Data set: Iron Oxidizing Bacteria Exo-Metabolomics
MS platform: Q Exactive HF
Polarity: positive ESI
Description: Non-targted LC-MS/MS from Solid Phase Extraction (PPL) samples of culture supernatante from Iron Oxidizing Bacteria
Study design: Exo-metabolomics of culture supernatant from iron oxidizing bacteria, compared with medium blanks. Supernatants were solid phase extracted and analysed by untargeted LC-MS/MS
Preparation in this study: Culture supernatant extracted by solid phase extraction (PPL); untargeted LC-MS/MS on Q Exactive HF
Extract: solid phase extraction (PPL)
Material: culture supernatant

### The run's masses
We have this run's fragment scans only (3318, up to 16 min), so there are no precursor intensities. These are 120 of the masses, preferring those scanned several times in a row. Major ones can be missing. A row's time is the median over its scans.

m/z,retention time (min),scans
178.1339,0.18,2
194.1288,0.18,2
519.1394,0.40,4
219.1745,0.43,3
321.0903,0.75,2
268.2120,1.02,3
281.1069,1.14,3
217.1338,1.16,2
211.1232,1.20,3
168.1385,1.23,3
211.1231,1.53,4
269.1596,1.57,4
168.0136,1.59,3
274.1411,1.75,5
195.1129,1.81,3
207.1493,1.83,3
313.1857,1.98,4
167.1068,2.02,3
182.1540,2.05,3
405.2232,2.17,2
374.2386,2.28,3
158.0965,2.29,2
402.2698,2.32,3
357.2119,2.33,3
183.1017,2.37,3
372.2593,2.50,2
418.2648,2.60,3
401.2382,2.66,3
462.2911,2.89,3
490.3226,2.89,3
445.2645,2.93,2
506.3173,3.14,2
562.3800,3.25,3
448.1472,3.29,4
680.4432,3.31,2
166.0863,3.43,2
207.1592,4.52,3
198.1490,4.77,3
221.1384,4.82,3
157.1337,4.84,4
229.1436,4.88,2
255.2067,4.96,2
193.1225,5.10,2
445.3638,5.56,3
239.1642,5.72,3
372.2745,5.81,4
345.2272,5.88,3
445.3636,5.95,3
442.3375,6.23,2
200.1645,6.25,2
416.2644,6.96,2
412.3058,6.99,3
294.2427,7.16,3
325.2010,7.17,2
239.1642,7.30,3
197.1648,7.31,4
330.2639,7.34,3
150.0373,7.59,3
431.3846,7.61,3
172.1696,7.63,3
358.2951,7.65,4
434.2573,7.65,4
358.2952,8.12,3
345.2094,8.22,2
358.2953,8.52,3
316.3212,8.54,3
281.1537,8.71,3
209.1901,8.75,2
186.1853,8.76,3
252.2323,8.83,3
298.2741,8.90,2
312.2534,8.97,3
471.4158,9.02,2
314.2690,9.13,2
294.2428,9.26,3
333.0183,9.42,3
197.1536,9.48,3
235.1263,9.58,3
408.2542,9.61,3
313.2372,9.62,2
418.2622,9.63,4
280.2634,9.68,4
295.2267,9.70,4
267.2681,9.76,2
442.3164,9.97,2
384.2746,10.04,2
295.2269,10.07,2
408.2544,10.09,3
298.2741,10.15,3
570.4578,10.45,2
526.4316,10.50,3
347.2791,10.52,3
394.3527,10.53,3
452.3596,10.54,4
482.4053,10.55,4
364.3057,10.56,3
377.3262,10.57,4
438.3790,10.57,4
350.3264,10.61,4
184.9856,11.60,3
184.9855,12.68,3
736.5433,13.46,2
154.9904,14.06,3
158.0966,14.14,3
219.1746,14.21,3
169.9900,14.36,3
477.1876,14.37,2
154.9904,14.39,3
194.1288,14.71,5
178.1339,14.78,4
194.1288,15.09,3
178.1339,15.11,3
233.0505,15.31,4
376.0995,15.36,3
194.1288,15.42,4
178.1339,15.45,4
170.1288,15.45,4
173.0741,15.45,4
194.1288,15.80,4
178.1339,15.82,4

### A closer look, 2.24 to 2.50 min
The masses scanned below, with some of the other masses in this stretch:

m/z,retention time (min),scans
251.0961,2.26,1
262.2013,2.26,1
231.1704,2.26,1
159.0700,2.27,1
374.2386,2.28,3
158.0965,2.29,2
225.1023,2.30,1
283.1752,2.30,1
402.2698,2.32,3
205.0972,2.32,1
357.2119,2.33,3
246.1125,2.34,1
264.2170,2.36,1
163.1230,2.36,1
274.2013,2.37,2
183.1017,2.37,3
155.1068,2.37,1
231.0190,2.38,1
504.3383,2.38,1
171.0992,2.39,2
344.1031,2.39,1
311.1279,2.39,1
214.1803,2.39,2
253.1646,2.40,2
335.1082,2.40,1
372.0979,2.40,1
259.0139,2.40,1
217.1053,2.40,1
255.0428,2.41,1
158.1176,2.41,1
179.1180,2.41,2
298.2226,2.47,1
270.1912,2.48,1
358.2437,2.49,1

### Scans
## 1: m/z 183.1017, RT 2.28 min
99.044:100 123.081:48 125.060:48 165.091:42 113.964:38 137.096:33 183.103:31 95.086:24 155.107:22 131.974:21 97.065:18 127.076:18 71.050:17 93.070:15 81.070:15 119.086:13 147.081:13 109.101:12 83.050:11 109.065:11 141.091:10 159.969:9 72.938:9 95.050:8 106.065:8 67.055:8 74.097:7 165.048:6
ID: Ion C10H15O3+, likely [M+H]+ of C10H14O3; structure open.
Peaks: 67.055 = C5H7+; 71.050 = C4H7O+; 81.070 = C6H9+; 83.050 = C5H7O+; 93.070 = C7H9+; 95.050 = C6H7O+; 95.086 = C7H11+; 97.065 = C6H9O+; 99.044 = C5H7O2+; 109.065 = C7H9O+; 109.101 = C8H13+; 119.086 = C9H11+; 123.081 = C8H11O+; 125.060 = C7H9O2+; 127.076 = C7H11O2+; 137.096 = C9H13O+; 141.091 = C8H13O2+; 147.081 = C10H11O+; 155.107 = C9H15O2+; 165.091 = C10H13O2+; 183.103 = C10H15O3+ precursor

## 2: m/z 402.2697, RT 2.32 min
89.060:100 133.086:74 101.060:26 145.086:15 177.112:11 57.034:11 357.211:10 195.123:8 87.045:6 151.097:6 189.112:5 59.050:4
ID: Ion C17H40NO9+, likely [M+NH4]+ of C17H36O9; structure open.
Peaks: 57.034 = C3H5O+; 59.050 = C3H7O+; 87.045 = C4H7O2+; 89.060 = C4H9O2+; 101.060 = C5H9O2+; 133.086 = C6H13O3+; 145.086 = C7H13O3+; 151.097 = C6H15O4+; 177.112 = C8H17O4+; 189.112 = C9H17O4+; 195.123 = C8H19O5+

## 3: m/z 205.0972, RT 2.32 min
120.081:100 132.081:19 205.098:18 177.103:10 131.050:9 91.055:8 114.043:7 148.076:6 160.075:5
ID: [M+H]+ of C11H12N2O2; a weak lead is O=C1CNC(=O)C(Cc2ccccc2)N1 or something close to it. Class: Carboxylic acids and derivatives.
Peaks: 91.055 = C7H7+; 120.081 = C8H10N+; 131.050 = C9H7O+; 132.081 = C9H10N+; 148.076 = C9H10NO+; 160.075 = C10H10NO+; 177.103 = C10H13N2O+; 205.098 = C11H13N2O2+ precursor

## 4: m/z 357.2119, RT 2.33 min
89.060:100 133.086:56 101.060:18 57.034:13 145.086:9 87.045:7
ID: Ion C15H33O9+, likely [M+H]+ of C15H32O9; structure open.
Peaks: 57.034 = C3H5O+; 87.045 = C4H7O2+; 89.060 = C4H9O2+; 101.060 = C5H9O2+; 133.086 = C6H13O3+; 145.086 = C7H13O3+
Structure candidates for C15H32O9 [M+H]+, most likely first: 0.10 1,3-bis[2-[2-(2-hydroxyethoxy)ethoxy]ethoxy]propan-2-ol, OCCOCCOCCOCC(O)COCCOCCOCCO; 0.07 OCCOCCOCCOCCOCC(O)COCCOCCO (in silico); 0.83 other

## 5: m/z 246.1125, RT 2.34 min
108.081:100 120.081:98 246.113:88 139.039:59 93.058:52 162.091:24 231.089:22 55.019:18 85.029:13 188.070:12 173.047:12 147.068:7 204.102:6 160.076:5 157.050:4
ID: Ion formula C14H16NO3+; adduct and structure open.
Peaks: 55.019 = C3H3O+; 85.029 = C4H5O2+; 93.058 = C6H7N+•; 108.081 = C7H10N+; 120.081 = C8H10N+; 139.039 = C7H7O3+; 160.076 = C10H10NO+; 162.091 = C10H12NO+; 173.047 = C10H7NO2+•; 188.070 = C11H10NO2+; 204.102 = C12H14NO2+; 231.089 = C13H13NO3+•; 246.113 = C14H16NO3+ precursor

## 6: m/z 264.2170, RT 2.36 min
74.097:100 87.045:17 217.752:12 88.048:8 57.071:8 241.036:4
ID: Tentative composition C13H30NO4+.
Peaks: 57.071 = C4H9+; 74.097 = C4H12N+; 87.045 = C4H7O2+

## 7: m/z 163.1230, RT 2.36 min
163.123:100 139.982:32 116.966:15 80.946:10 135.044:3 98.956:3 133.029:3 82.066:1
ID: Tentative composition C10H15N2+. The call may need more than this one scan.

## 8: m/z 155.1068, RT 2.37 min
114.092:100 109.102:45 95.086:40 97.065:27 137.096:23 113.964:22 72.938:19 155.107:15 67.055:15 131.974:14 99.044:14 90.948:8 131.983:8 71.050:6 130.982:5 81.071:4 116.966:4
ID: Ion C9H15O2+, likely [M+H]+ of C9H14O2; structure open.
Peaks: 67.055 = C5H7+; 71.050 = C4H7O+; 81.071 = C6H9+; 95.086 = C7H11+; 97.065 = C6H9O+; 99.044 = C5H7O2+; 109.102 = C8H13+; 137.096 = C9H13O+; 155.107 = C9H15O2+ precursor
Structure candidates for C9H14O2 [M+H]+, most likely first: 0.14 5-pent-1-enyloxolan-2-one, CCCC=CC1CCC(=O)O1; 0.86 other

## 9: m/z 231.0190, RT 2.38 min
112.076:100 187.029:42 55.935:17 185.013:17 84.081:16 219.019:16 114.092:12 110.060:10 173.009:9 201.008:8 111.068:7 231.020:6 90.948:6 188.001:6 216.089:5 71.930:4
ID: Probably not a sample metabolite as such: iron adduct ion, FeC7H13NO4+.

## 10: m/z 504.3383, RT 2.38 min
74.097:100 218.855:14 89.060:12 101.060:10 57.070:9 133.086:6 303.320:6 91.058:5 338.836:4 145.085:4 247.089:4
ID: Fragments with one fitting formula: 133.086 C6H13O3+, 101.060 C5H9O2+, 89.060 C4H9O2+, 74.097 C4H12N+, 57.070 C4H9+. Formula: undetermined. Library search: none.

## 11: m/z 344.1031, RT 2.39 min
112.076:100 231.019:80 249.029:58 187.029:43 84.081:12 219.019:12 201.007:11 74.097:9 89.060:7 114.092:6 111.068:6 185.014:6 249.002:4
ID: Fragments with one fitting formula: 114.092 C6H12NO+, 112.076 C6H10NO+, 89.060 C4H9O2+, 84.081 C5H10N+, 74.097 C4H12N+. Formula: undetermined. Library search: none.

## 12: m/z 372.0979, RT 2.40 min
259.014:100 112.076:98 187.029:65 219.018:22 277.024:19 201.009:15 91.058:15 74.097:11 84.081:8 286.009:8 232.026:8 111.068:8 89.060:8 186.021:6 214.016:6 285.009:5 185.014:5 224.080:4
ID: Fragments with one fitting formula: 112.076 C6H10NO+, 89.060 C4H9O2+, 84.081 C5H10N+, 74.097 C4H12N+. Formula: undetermined. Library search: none.

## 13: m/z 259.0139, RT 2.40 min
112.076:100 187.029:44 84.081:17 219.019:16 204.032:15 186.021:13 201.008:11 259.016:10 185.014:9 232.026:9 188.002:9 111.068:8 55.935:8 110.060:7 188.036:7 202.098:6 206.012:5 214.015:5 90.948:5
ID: Probably not a sample metabolite as such: iron adduct ion, FeC9H12N2O2Na+.

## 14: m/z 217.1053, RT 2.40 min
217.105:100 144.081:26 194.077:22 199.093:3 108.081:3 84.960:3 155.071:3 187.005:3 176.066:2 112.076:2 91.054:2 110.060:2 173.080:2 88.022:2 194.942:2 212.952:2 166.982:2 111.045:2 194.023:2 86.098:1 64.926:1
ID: Fragments with one fitting formula: 112.076 C6H10NO+, 110.060 C6H8NO+, 108.081 C7H10N+, 91.054 C7H7+. Formula: undetermined. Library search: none.

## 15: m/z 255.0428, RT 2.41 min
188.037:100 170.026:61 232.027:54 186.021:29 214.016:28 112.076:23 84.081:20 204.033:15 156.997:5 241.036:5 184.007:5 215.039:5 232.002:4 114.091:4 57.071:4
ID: Fragments with one fitting formula: 112.076 C6H10NO+. Formula: undetermined. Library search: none.

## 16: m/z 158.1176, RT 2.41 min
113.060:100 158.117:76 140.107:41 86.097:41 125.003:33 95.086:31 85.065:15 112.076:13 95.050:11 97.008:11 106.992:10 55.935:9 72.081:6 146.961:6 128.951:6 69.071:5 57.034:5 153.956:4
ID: Ion formula C8H16NO2+; adduct and structure open.
Peaks: 57.034 = C3H5O+; 69.071 = C5H9+; 72.081 = C4H10N+; 85.065 = C5H9O+; 86.097 = C5H12N+; 95.050 = C6H7O+; 95.086 = C7H11+; 112.076 = C6H10NO+; 113.060 = C6H9O2+; 140.107 = C8H14NO+; 158.117 = C8H16NO2+ precursor

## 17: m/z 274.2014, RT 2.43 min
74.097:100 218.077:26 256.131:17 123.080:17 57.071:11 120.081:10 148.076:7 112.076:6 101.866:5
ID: Tentative composition C14H28NO4+.
Peaks: 57.071 = C4H9+; 74.097 = C4H12N+; 112.076 = C6H10NO+; 120.081 = C8H10N+; 148.076 = C9H10NO+

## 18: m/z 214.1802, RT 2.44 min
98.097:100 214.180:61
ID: Ion C12H24NO2+, likely [M+H]+ of C12H23NO2; structure open.
Peaks: 98.097 = C6H12N+; 214.180 = C12H24NO2+ precursor

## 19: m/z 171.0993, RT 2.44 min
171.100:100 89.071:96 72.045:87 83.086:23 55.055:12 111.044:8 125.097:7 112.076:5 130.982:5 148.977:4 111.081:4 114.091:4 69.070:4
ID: Fragments with one fitting formula: 112.076 C6H10NO+, 111.044 C6H7O2+. Formula: undetermined. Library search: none.

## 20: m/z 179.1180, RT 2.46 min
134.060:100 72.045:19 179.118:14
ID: Ion formula C10H15N2O+; adduct and structure open.
Peaks: 72.045 = C3H6NO+; 134.060 = C8H8NO+; 179.118 = C10H15N2O+ precursor

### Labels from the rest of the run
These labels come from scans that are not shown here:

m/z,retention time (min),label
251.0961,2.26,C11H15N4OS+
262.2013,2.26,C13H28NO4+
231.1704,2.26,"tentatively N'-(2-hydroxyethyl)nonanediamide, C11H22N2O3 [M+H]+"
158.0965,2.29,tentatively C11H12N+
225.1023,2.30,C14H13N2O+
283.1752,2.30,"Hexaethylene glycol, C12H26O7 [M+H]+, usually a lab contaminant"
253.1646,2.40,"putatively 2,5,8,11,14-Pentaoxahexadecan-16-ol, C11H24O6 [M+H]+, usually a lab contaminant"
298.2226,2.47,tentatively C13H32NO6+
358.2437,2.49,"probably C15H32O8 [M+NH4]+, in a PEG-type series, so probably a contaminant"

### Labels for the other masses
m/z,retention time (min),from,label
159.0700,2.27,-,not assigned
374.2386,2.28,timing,"probably [M+NH4]+ of the molecule that gives 357.2119 (C15H32O9), in a PEG-type series, so probably a contaminant"
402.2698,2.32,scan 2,"probably C17H36O9 [M+NH4]+, in a PEG-type series, so probably a contaminant"
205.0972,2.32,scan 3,"tentatively O=C1CNC(=O)C(Cc2ccccc2)N1 or an isomer, C11H12N2O2 [M+H]+"
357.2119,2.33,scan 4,"probably C15H32O9 [M+H]+, in a PEG-type series, so probably a contaminant"
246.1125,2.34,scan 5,C14H16NO3+
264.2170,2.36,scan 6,tentatively C13H30NO4+
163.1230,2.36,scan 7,tentatively C10H15N2+
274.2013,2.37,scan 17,tentatively C14H28NO4+
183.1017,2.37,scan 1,probably C10H14O3 [M+H]+
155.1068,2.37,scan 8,probably C9H14O2 [M+H]+
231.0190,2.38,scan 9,probably an iron adduct ion
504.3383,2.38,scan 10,not assigned
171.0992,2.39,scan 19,not assigned
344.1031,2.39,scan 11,not assigned
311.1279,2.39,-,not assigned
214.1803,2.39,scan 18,probably C12H23NO2 [M+H]+
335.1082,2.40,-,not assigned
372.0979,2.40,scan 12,not assigned
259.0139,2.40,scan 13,probably an iron adduct ion
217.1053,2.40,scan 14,not assigned
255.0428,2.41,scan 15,not assigned
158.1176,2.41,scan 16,C8H16NO2+
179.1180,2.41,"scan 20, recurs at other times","C10H15N2O+ (perhaps background, or a peak's tail)"
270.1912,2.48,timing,"probably [M+NH4]+ of the molecule that gives 253.1646 (putatively 2,5,8,11,14-Pentaoxahexadecan-16-ol), usually a lab contaminant"

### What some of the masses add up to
- At 2.33 min, 2 masses probably come from one molecule, C15H32O9, in a PEG-type series, so probably a contaminant: 357.2119 [M+H]+ and 374.2386 [M+NH4]+.
- At 2.40 min, 2 masses probably come from one molecule, putatively 2,5,8,11,14-Pentaoxahexadecan-16-ol (C11H24O6), usually a lab contaminant: 253.1646 [M+H]+ and 270.1912 [M+NH4]+.